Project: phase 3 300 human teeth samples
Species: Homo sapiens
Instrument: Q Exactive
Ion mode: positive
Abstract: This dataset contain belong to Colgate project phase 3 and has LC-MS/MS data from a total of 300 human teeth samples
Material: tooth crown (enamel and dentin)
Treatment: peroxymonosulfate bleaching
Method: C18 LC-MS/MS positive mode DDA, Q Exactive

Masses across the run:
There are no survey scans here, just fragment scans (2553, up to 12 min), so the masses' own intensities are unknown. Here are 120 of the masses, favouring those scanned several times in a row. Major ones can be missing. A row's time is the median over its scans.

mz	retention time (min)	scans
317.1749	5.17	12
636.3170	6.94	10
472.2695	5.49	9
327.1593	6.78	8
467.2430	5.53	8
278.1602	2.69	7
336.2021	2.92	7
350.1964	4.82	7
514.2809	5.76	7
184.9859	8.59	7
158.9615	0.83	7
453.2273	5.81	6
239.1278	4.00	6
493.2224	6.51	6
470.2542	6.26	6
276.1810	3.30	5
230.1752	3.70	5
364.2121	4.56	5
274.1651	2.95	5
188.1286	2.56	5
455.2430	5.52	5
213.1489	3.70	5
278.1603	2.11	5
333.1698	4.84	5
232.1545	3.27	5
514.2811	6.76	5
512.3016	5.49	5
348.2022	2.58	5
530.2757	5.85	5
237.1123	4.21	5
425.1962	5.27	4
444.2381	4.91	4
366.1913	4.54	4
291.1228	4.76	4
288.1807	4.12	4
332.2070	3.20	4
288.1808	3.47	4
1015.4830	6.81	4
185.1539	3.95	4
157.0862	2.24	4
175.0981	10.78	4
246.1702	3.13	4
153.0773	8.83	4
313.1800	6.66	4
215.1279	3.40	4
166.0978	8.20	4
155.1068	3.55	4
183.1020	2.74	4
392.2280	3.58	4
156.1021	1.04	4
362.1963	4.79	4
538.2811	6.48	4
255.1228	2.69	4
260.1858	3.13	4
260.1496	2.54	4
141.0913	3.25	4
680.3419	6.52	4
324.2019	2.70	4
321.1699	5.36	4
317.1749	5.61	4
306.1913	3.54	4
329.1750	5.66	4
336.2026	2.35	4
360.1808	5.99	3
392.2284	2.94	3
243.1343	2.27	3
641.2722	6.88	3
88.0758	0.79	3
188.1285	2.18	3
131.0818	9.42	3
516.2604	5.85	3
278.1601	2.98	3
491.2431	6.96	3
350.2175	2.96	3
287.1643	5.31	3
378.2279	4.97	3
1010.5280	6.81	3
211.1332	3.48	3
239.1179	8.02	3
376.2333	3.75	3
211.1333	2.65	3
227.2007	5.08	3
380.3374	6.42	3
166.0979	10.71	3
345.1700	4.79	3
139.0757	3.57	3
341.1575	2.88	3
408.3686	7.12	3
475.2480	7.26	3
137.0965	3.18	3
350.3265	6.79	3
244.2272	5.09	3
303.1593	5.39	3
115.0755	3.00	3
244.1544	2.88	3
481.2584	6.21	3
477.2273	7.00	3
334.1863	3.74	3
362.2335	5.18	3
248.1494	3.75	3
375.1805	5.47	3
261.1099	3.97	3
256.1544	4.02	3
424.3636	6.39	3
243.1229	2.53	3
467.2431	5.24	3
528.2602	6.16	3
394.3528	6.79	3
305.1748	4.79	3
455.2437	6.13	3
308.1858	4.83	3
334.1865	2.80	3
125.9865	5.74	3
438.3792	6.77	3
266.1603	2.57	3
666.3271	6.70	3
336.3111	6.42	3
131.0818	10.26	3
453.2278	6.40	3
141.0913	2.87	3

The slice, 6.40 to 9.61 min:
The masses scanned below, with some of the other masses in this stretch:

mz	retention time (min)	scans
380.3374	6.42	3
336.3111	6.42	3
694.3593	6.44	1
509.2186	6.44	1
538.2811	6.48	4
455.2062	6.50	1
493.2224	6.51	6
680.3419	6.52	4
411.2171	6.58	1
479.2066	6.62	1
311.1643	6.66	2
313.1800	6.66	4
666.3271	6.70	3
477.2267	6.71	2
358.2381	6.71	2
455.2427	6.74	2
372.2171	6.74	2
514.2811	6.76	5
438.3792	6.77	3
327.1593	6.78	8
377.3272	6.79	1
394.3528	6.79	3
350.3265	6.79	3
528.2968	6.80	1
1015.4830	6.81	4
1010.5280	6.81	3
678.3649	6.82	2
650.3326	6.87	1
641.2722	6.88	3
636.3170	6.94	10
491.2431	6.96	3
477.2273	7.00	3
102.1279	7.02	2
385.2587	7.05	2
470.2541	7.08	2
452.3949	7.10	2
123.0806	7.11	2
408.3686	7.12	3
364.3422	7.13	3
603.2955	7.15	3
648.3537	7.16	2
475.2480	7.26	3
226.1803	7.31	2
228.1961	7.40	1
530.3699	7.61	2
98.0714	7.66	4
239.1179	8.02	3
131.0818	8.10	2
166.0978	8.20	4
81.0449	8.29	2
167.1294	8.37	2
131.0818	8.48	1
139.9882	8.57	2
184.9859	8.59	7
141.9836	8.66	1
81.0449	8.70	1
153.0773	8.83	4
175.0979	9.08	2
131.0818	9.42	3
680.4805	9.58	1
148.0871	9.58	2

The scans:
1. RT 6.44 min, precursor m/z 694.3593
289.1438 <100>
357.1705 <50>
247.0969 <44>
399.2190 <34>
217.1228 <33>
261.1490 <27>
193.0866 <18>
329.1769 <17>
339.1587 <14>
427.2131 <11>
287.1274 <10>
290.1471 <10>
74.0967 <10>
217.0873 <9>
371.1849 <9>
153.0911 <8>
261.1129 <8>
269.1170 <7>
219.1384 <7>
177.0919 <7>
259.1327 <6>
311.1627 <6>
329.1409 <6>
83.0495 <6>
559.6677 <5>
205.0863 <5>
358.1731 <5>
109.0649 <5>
Low-mass fragments fit 83.0495 C5H7O+, 74.0967 C4H12N+. Ranked ion formulas (unconfirmed): C39H52NO10+ 0.43. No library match.

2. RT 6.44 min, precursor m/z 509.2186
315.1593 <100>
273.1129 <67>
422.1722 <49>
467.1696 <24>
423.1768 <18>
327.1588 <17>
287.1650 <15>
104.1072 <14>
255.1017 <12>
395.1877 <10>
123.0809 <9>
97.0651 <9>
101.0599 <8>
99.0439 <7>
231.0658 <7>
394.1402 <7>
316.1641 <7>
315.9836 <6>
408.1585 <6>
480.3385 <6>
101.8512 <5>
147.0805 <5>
Low-mass fragments fit 104.1072 C5H14NO+, 97.0651 C6H9O+. Formula: undetermined. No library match.

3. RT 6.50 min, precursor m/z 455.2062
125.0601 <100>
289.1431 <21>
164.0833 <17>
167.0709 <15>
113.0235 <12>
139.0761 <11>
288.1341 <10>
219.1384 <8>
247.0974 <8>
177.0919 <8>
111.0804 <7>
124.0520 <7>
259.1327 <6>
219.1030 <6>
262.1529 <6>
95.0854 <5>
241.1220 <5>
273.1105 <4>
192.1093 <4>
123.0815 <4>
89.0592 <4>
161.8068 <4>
Low-mass fragments fit 125.0601 C7H9O2+, 113.0235 C5H5O3+, 95.0854 C7H11+. Formula: undetermined. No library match.

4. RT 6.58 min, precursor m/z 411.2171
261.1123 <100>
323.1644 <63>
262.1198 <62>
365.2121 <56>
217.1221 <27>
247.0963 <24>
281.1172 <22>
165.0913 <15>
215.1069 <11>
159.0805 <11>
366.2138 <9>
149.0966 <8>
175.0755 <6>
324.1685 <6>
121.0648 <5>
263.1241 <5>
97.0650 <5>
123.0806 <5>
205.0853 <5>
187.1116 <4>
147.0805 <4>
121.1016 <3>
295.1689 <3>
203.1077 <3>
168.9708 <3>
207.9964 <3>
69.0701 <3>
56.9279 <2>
Best ion formula, uncertain: C25H31O5+.
Annotated peaks: m/z 97.0650 C6H9O+; m/z 121.0648 C8H9O+; m/z 149.0966 C10H13O+; m/z 159.0805 C11H11O+; m/z 165.0913 C10H13O2+; m/z 175.0755 C11H11O2+; m/z 187.1116 C13H15O+; m/z 205.0853 C12H13O3+; m/z 215.1069 C14H15O2+ loss of C11H16O3; m/z 217.1221 C14H17O2+ loss of C11H14O3; m/z 247.0963 C14H15O4+ loss of C11H16O; m/z 261.1123 C15H17O4+ loss of C10H14O; m/z 262.1198 C15H18O4+•; m/z 281.1172 C18H17O3+ loss of C7H14O2; m/z 323.1644 C21H23O3+ loss of C4H8O2; m/z 365.2121 C24H29O3+ loss of CH2O2

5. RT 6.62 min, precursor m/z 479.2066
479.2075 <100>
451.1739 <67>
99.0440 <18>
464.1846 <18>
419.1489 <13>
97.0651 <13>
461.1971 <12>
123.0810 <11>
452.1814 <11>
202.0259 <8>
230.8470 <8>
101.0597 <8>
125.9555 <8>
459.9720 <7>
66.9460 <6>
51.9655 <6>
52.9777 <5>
Level 4: C28H31O7+.
Annotated peaks: m/z 97.0651 C6H9O+; m/z 99.0440 C5H7O2+; m/z 101.0597 C5H9O2+; m/z 202.0259 C11H6O4+•; m/z 419.1489 C25H23O6+ loss of C3H8O; m/z 451.1739 C26H27O7+ loss of C2H4; m/z 461.1971 C28H29O6+ loss of H2O; m/z 464.1846 C27H28O7+•; m/z 479.2075 C28H31O7+ precursor

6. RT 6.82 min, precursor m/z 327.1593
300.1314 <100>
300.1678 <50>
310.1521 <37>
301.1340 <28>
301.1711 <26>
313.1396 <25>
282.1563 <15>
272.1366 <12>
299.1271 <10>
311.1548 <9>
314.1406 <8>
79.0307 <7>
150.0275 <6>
Likely metal adduct ion.

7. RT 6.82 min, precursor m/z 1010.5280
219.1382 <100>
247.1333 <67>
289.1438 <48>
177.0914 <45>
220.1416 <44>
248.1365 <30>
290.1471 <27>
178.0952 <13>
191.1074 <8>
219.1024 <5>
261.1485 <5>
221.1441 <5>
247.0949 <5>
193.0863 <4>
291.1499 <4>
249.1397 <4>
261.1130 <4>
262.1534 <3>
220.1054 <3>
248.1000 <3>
Best ion formula, uncertain: C58H76NO14+. Another ion of the same compound would help confirm this.
Annotated peaks: m/z 177.0914 C11H13O2+; m/z 191.1074 C12H15O2+; m/z 193.0863 C11H13O3+; m/z 219.1024 C13H15O3+; m/z 219.1382 C14H19O2+; m/z 247.1333 C15H19O3+; m/z 261.1485 C16H21O3+; m/z 289.1438 C17H21O4+

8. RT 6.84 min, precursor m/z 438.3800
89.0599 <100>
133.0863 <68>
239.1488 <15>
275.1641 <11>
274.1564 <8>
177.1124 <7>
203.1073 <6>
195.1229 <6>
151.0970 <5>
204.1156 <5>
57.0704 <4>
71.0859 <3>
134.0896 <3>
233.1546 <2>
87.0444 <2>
Ion C23H52NO6+, likely [M+NH4]+ of C23H48O6; structure open. Likely class: Organooxygen compounds.
Ranked candidates for C23H48O6 [M+NH4]+: 2-[2-[2-[2-(2-tridecoxyethoxy)ethoxy]ethoxy]ethoxy]ethanol, CCCCCCCCCCCCCOCCOCCOCCOCCOCCO: 0.13; CCCCCCCCCCCC(C)OCCOCCOCCOCCOCCO (in silico): 0.08; CCCCCCCC(CCCCC)OCCOCCOCCOCCOCCO: 0.03; none of these: 0.76
Annotated peaks: m/z 151.0970 C6H15O4+; m/z 195.1229 C8H19O5+; m/z 239.1488 C10H23O6+ loss of C13H29N

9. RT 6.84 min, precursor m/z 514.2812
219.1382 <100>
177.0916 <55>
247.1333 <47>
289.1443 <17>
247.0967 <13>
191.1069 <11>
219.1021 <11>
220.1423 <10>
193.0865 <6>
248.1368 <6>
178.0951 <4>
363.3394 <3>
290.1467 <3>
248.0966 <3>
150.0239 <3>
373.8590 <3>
Best ion formula, uncertain: C29H40NO7+.
Ranked candidates for C29H36O7 [M+NH4]+: CCCc1c(OCCCOc2ccc(C(C)=O)c(O)c2CC2CC2)ccc2c1OC(C(=O)OC)CC2: 0.04; C=CCc1c(OCCCOc2ccc3c(c2CCC)OC(C(=O)OC)CC3)ccc(C(C)=O)c1OC: 0.04; CCCc1c(OCCCOc2ccc(C(C)=O)c(OC)c2CC2CC2)ccc2c1OC(C(=O)O)CC2: 0.03; none of these: 0.89
Annotated peaks: m/z 177.0916 C11H13O2+; m/z 191.1069 C12H15O2+; m/z 193.0865 C11H13O3+; m/z 219.1021 C13H15O3+; m/z 219.1382 C14H19O2+; m/z 247.0967 C14H15O4+; m/z 247.1333 C15H19O3+; m/z 289.1443 C17H21O4+

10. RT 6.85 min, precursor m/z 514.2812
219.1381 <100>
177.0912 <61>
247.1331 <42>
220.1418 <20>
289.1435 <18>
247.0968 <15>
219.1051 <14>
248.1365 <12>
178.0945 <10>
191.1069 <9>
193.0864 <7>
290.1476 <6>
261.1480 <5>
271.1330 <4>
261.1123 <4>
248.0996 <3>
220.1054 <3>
Tentatively C=C(C)C(=O)OCCOCCOc1ccc(C(C)(C)c2ccc(OCCOC(=O)C(=C)C)cc2)cc1 or a related isomer (C29H36O7, [M+NH4]+). This scan alone may not settle the call.
Ranked candidates for C29H36O7 [M+NH4]+: C=C(C)C(=O)OCCOCCOc1ccc(C(C)(C)c2ccc(OCCOC(=O)C(=C)C)cc2)cc1: 0.32; none of these: 0.68
Annotated peaks: m/z 177.0912 C11H13O2+; m/z 191.1069 C12H15O2+; m/z 193.0864 C11H13O3+; m/z 219.1051 C16H13N+•; m/z 219.1381 C14H19O2+; m/z 247.0968 C14H15O4+; m/z 247.1331 C15H19O3+; m/z 261.1480 C16H21O3+; m/z 271.1330 C17H19O3+; m/z 289.1435 C17H21O4+

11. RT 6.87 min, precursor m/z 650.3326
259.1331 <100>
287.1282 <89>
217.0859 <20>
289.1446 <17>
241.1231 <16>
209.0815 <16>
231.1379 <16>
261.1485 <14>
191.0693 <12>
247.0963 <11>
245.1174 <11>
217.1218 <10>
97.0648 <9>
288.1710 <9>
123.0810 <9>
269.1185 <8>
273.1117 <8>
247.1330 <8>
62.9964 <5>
Ranked ion formulas (unconfirmed): C37H48NO9+ 0.36. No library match.

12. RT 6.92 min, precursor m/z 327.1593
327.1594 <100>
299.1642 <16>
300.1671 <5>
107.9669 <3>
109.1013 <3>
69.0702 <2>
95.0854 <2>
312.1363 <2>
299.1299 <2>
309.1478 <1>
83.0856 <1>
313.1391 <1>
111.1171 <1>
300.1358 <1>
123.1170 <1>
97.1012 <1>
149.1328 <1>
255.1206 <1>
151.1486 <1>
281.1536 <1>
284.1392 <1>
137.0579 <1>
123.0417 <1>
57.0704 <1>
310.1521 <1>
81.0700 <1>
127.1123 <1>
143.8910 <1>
Tentatively Uncinatone, CC1=C(C)C2=CC(=O)c3c(O)c4c(c(O)c3C2(C)CC1)OC(C)C4 or a related isomer (C20H22O4, [M+H]+).
Ranked candidates for C20H22O4 [M+H]+: Uncinatone, CC1=C(C)C2=CC(=O)c3c(O)c4c(c(O)c3C2(C)CC1)OC(C)C4: 0.18; garveatin B, CCc1c(C)cc2cc3c(c(O)c2c1O)C(=O)C(C)=C(O)C3(C)C: 0.05; none of these: 0.77
Annotated peaks: m/z 57.0704 C4H9+; m/z 69.0702 C5H9+; m/z 81.0700 C6H9+; m/z 83.0856 C6H11+; m/z 95.0854 C7H11+; m/z 97.1012 C7H13+; m/z 109.1013 C8H13+; m/z 111.1171 C8H15+; m/z 123.1170 C9H15+; m/z 127.1123 C8H15O+; m/z 149.1328 C11H17+ loss of C9H6O4; m/z 281.1536 C19H21O2+ loss of CH2O2; m/z 299.1299 C18H19O4+ loss of C2H4; m/z 299.1642 C19H23O3+ loss of CO; m/z 309.1478 C20H21O3+ loss of H2O; m/z 312.1363 C19H20O4+•; m/z 327.1594 C20H23O4+ precursor

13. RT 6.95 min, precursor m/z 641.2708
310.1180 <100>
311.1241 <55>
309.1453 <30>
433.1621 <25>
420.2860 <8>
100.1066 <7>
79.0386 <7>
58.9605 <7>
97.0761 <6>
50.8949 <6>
Low-mass fragments fit 97.0761 C5H9N2+, 79.0386 C2H7O3+. Ranked ion formulas (unconfirmed): C33H41N2O11+ 0.14. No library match.

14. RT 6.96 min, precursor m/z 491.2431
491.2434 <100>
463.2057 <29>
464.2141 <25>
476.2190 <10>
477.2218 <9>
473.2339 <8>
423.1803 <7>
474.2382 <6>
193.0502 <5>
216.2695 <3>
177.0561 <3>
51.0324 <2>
Mass differences fit H2O to 473.2339, C5H8 to 423.1803. Formula: undetermined. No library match.

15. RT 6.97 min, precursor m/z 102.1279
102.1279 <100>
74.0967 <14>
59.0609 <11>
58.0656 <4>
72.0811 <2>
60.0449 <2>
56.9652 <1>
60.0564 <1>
Likely Triethylamine, CCN(CC)CC (C6H15N, [M+H]+). Likely class: Organonitrogen compounds.
Ranked candidates for C6H15N [M+H]+: Triethylamine, CCN(CC)CC: 0.80; none of these: 0.20
Annotated peaks: m/z 58.0656 C3H8N+ loss of C3H8; m/z 72.0811 C4H10N+ loss of C2H6; m/z 74.0967 C4H12N+ loss of C2H4; m/z 102.1279 C6H16N+ precursor

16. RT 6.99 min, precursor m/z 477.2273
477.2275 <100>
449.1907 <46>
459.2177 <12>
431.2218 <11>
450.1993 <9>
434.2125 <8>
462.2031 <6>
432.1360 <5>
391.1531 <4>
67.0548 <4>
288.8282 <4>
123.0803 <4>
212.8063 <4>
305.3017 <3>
Mass differences fit H2O to 459.2177, CH2O2 to 431.2218. Low-mass fragments fit 67.0548 C5H7+. Formula: undetermined. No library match.

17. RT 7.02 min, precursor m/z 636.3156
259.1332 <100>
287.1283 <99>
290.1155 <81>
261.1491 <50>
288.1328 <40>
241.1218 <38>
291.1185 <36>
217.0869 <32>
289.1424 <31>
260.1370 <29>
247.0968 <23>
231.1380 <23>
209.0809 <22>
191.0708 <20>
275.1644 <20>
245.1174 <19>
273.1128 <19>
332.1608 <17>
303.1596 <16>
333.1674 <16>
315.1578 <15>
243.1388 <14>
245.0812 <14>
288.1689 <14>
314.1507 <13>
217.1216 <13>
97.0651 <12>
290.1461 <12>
Low-mass fragments fit 97.0651 C6H9O+. Ranked ion formulas (unconfirmed): C29H51NO12P+ 0.36. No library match.

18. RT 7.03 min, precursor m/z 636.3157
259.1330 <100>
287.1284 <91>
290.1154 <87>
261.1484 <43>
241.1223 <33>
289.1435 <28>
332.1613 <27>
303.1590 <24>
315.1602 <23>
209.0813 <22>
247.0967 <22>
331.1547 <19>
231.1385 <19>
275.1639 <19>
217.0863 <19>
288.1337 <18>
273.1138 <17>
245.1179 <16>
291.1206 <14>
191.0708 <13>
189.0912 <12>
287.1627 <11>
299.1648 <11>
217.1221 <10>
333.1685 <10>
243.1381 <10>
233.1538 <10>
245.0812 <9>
Ranked ion formulas (unconfirmed): C29H51NO12P+ 0.45. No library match.

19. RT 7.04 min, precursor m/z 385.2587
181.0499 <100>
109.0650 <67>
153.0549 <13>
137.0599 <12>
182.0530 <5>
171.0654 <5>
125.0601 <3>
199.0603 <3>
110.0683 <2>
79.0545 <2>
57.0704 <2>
Ion C21H37O6+, likely [M+H]+ of C21H36O6; structure open.
Ranked candidates for C21H36O6 [M+H]+: tributyl cyclohexane-1,2,3-tricarboxylate, CCCCOC(=O)C1CCCC(C(=O)OCCCC)C1C(=O)OCCCC: 0.22; tributyl cyclohexane-1,2,4-tricarboxylate, CCCCOC(=O)C1CCC(C(=O)OCCCC)C(C(=O)OCCCC)C1: 0.15; tris(2-methylpropyl) cyclohexane-1,2,3-tricarboxylate, CC(C)COC(=O)C1CCCC(C(=O)OCC(C)C)C1C(=O)OCC(C)C: 0.09; tributyl cyclohexane-1,3,5-tricarboxylate, CCCCOC(=O)C1CC(C(=O)OCCCC)CC(C(=O)OCCCC)C1: 0.06; tris(2-methylpropyl) cyclohexane-1,2,4-tricarboxylate, CC(C)COC(=O)C1CCC(C(=O)OCC(C)C)C(C(=O)OCC(C)C)C1: 0.06; none of these: 0.42
Annotated peaks: m/z 109.0650 C7H9O+; m/z 137.0599 C8H9O2+; m/z 153.0549 C8H9O3+; m/z 171.0654 C8H11O4+; m/z 181.0499 C9H9O4+

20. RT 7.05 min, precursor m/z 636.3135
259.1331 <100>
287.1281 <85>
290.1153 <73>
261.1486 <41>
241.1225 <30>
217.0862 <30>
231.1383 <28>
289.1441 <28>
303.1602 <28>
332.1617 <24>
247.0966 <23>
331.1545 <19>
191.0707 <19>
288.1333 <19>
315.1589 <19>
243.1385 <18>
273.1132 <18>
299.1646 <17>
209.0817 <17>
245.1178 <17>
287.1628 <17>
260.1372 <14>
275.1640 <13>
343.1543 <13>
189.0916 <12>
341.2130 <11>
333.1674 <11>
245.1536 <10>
Ranked ion formulas (unconfirmed): C29H51NO12P+ 0.13. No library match.

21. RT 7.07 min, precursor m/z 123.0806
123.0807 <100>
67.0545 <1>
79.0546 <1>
Composition C8H11O+; not identified further. Possibly formed in the source.
Annotated peaks: m/z 67.0545 C5H7+ loss of C3H4O; m/z 79.0546 C6H7+ loss of C2H4O

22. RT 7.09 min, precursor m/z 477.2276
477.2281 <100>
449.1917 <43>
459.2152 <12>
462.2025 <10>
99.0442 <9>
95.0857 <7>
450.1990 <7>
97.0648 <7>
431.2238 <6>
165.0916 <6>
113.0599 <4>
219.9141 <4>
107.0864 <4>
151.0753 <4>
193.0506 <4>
Mass differences fit CH2O2 to 431.2238. Low-mass fragments fit 107.0864 C8H11+, 95.0857 C7H11+. Formula: undetermined. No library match.

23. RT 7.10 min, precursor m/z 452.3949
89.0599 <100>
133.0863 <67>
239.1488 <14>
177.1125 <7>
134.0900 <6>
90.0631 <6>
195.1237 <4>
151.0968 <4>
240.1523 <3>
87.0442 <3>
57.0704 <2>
Likely CCCCCCCCCCCCCCOCCOCCOCCOCCOCCO or a close isomer (C24H50O6, [M+NH4]+). Likely class: Organooxygen compounds.
Annotated peaks: m/z 239.1488 C10H23O6+

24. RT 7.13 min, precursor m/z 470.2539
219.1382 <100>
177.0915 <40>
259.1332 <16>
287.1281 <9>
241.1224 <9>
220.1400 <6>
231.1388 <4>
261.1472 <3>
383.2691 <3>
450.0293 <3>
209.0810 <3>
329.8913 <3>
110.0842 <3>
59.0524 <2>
Ion C27H36NO6+, likely [M+NH4]+ of C27H32O6; structure open.
Annotated peaks: m/z 177.0915 C11H13O2+; m/z 219.1382 C14H19O2+; m/z 241.1224 C16H17O2+; m/z 259.1332 C16H19O3+; m/z 287.1281 C17H19O4+ loss of C10H17NO2

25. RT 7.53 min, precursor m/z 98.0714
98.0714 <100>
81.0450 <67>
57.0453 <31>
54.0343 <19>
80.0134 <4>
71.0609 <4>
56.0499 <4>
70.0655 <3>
Composition C4H8N3+; not identified further.
Annotated peaks: m/z 54.0343 C3H4N+ loss of CH4N2; m/z 56.0499 C3H6N+ loss of CH2N2; m/z 57.0453 C2H5N2+ loss of C2H3N; m/z 71.0609 C3H7N2+ loss of HCN; m/z 81.0450 C4H5N2+ loss of NH3; m/z 98.0714 C4H8N3+ precursor

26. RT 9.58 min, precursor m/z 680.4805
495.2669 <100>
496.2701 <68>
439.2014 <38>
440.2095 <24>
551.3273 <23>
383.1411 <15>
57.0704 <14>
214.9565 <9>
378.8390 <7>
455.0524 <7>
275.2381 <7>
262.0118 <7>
Composition C42H67NO4P+; not identified further. Another ion of the same compound would help confirm this.
Annotated peaks: m/z 57.0704 C4H9+; m/z 275.2381 C19H31O+; m/z 383.1411 C22H24O4P+; m/z 495.2669 C30H40O4P+ loss of C12H27N; m/z 551.3273 C34H48O4P+ loss of C8H19N

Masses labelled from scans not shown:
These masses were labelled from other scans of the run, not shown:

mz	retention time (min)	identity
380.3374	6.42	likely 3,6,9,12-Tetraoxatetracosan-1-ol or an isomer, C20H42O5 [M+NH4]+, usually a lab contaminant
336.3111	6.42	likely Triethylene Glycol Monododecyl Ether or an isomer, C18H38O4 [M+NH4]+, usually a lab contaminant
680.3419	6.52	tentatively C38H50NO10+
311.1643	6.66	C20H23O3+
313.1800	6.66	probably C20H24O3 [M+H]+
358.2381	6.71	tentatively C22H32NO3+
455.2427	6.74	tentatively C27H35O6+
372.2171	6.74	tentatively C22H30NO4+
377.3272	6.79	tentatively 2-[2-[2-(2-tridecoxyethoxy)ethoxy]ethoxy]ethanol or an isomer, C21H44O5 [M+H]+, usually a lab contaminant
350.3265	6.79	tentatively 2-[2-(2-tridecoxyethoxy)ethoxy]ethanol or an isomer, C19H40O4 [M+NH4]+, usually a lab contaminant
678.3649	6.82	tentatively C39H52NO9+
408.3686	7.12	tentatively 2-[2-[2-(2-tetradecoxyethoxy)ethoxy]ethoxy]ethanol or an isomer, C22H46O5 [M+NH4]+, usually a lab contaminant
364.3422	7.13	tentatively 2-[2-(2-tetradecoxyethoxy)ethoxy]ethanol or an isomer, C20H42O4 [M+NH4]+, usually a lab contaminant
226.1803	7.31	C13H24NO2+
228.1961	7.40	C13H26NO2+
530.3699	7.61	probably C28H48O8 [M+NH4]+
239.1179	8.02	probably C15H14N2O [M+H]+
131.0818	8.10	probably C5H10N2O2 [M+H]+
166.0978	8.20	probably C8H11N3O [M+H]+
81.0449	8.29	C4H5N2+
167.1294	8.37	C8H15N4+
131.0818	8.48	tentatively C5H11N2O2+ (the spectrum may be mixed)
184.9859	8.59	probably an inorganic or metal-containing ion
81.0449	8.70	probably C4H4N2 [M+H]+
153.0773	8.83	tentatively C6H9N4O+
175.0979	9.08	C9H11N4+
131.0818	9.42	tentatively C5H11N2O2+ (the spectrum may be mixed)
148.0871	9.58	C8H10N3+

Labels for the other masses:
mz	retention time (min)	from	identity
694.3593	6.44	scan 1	unknown
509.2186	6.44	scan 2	unknown
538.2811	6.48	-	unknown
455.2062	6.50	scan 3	unknown
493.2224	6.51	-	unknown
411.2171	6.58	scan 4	tentatively C25H31O5+
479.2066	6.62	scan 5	C28H31O7+
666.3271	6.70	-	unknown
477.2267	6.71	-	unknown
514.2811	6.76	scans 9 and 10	tentatively C=C(C)C(=O)OCCOCCOc1ccc(C(C)(C)c2ccc(OCCOC(=O)C(=C)C)cc2)cc1 or an isomer, C29H36O7 [M+NH4]+, usually a lab contaminant
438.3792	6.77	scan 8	probably C23H48O6 [M+NH4]+
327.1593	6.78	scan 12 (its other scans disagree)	tentatively Uncinatone or an isomer, C20H22O4 [M+H]+
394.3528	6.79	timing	probably [M+NH4]+ of the molecule that gives 377.3272 (C21H44O5), usually a lab contaminant
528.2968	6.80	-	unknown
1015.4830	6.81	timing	probably [2M+Na]+ of the molecule that gives 514.2811 (C29H36O7), usually a lab contaminant
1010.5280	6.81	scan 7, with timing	probably [2M+NH4]+ of the molecule that gives 514.2811 (C29H36O7), usually a lab contaminant
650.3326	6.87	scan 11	unknown
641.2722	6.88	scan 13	unknown
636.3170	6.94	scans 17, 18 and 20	unknown
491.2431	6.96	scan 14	unknown
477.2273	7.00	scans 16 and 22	unknown
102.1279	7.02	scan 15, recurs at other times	likely Triethylamine, C6H15N [M+H]+, usually a lab contaminant (perhaps background, or a peak's tail)
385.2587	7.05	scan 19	probably C21H36O6 [M+H]+
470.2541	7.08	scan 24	probably C27H32O6 [M+NH4]+
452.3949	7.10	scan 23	likely CCCCCCCCCCCCCCOCCOCCOCCOCCOCCO or an isomer, C24H50O6 [M+NH4]+, usually a lab contaminant
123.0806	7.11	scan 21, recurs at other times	C8H11O+ (perhaps background, or a peak's tail)
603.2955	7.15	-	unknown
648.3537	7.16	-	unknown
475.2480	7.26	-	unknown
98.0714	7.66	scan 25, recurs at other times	C4H8N3+ (perhaps background, or a peak's tail)
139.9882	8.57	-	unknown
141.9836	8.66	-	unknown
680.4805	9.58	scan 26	probably C42H67NO4P+

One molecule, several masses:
- At 6.76 min, 3 masses probably come from one molecule, tentatively C=C(C)C(=O)OCCOCCOc1ccc(C(C)(C)c2ccc(OCCOC(=O)C(=C)C)cc2)cc1 or an isomer (C29H36O7), usually a lab contaminant: 514.2811 [M+NH4]+, 1015.4830 [2M+Na]+ and 1010.5280 [2M+NH4]+.
- At 6.79 min, 2 masses probably come from one molecule, tentatively 2-[2-[2-(2-tridecoxyethoxy)ethoxy]ethoxy]ethanol or an isomer (C21H44O5), usually a lab contaminant: 377.3272 [M+H]+ and 394.3528 [M+NH4]+.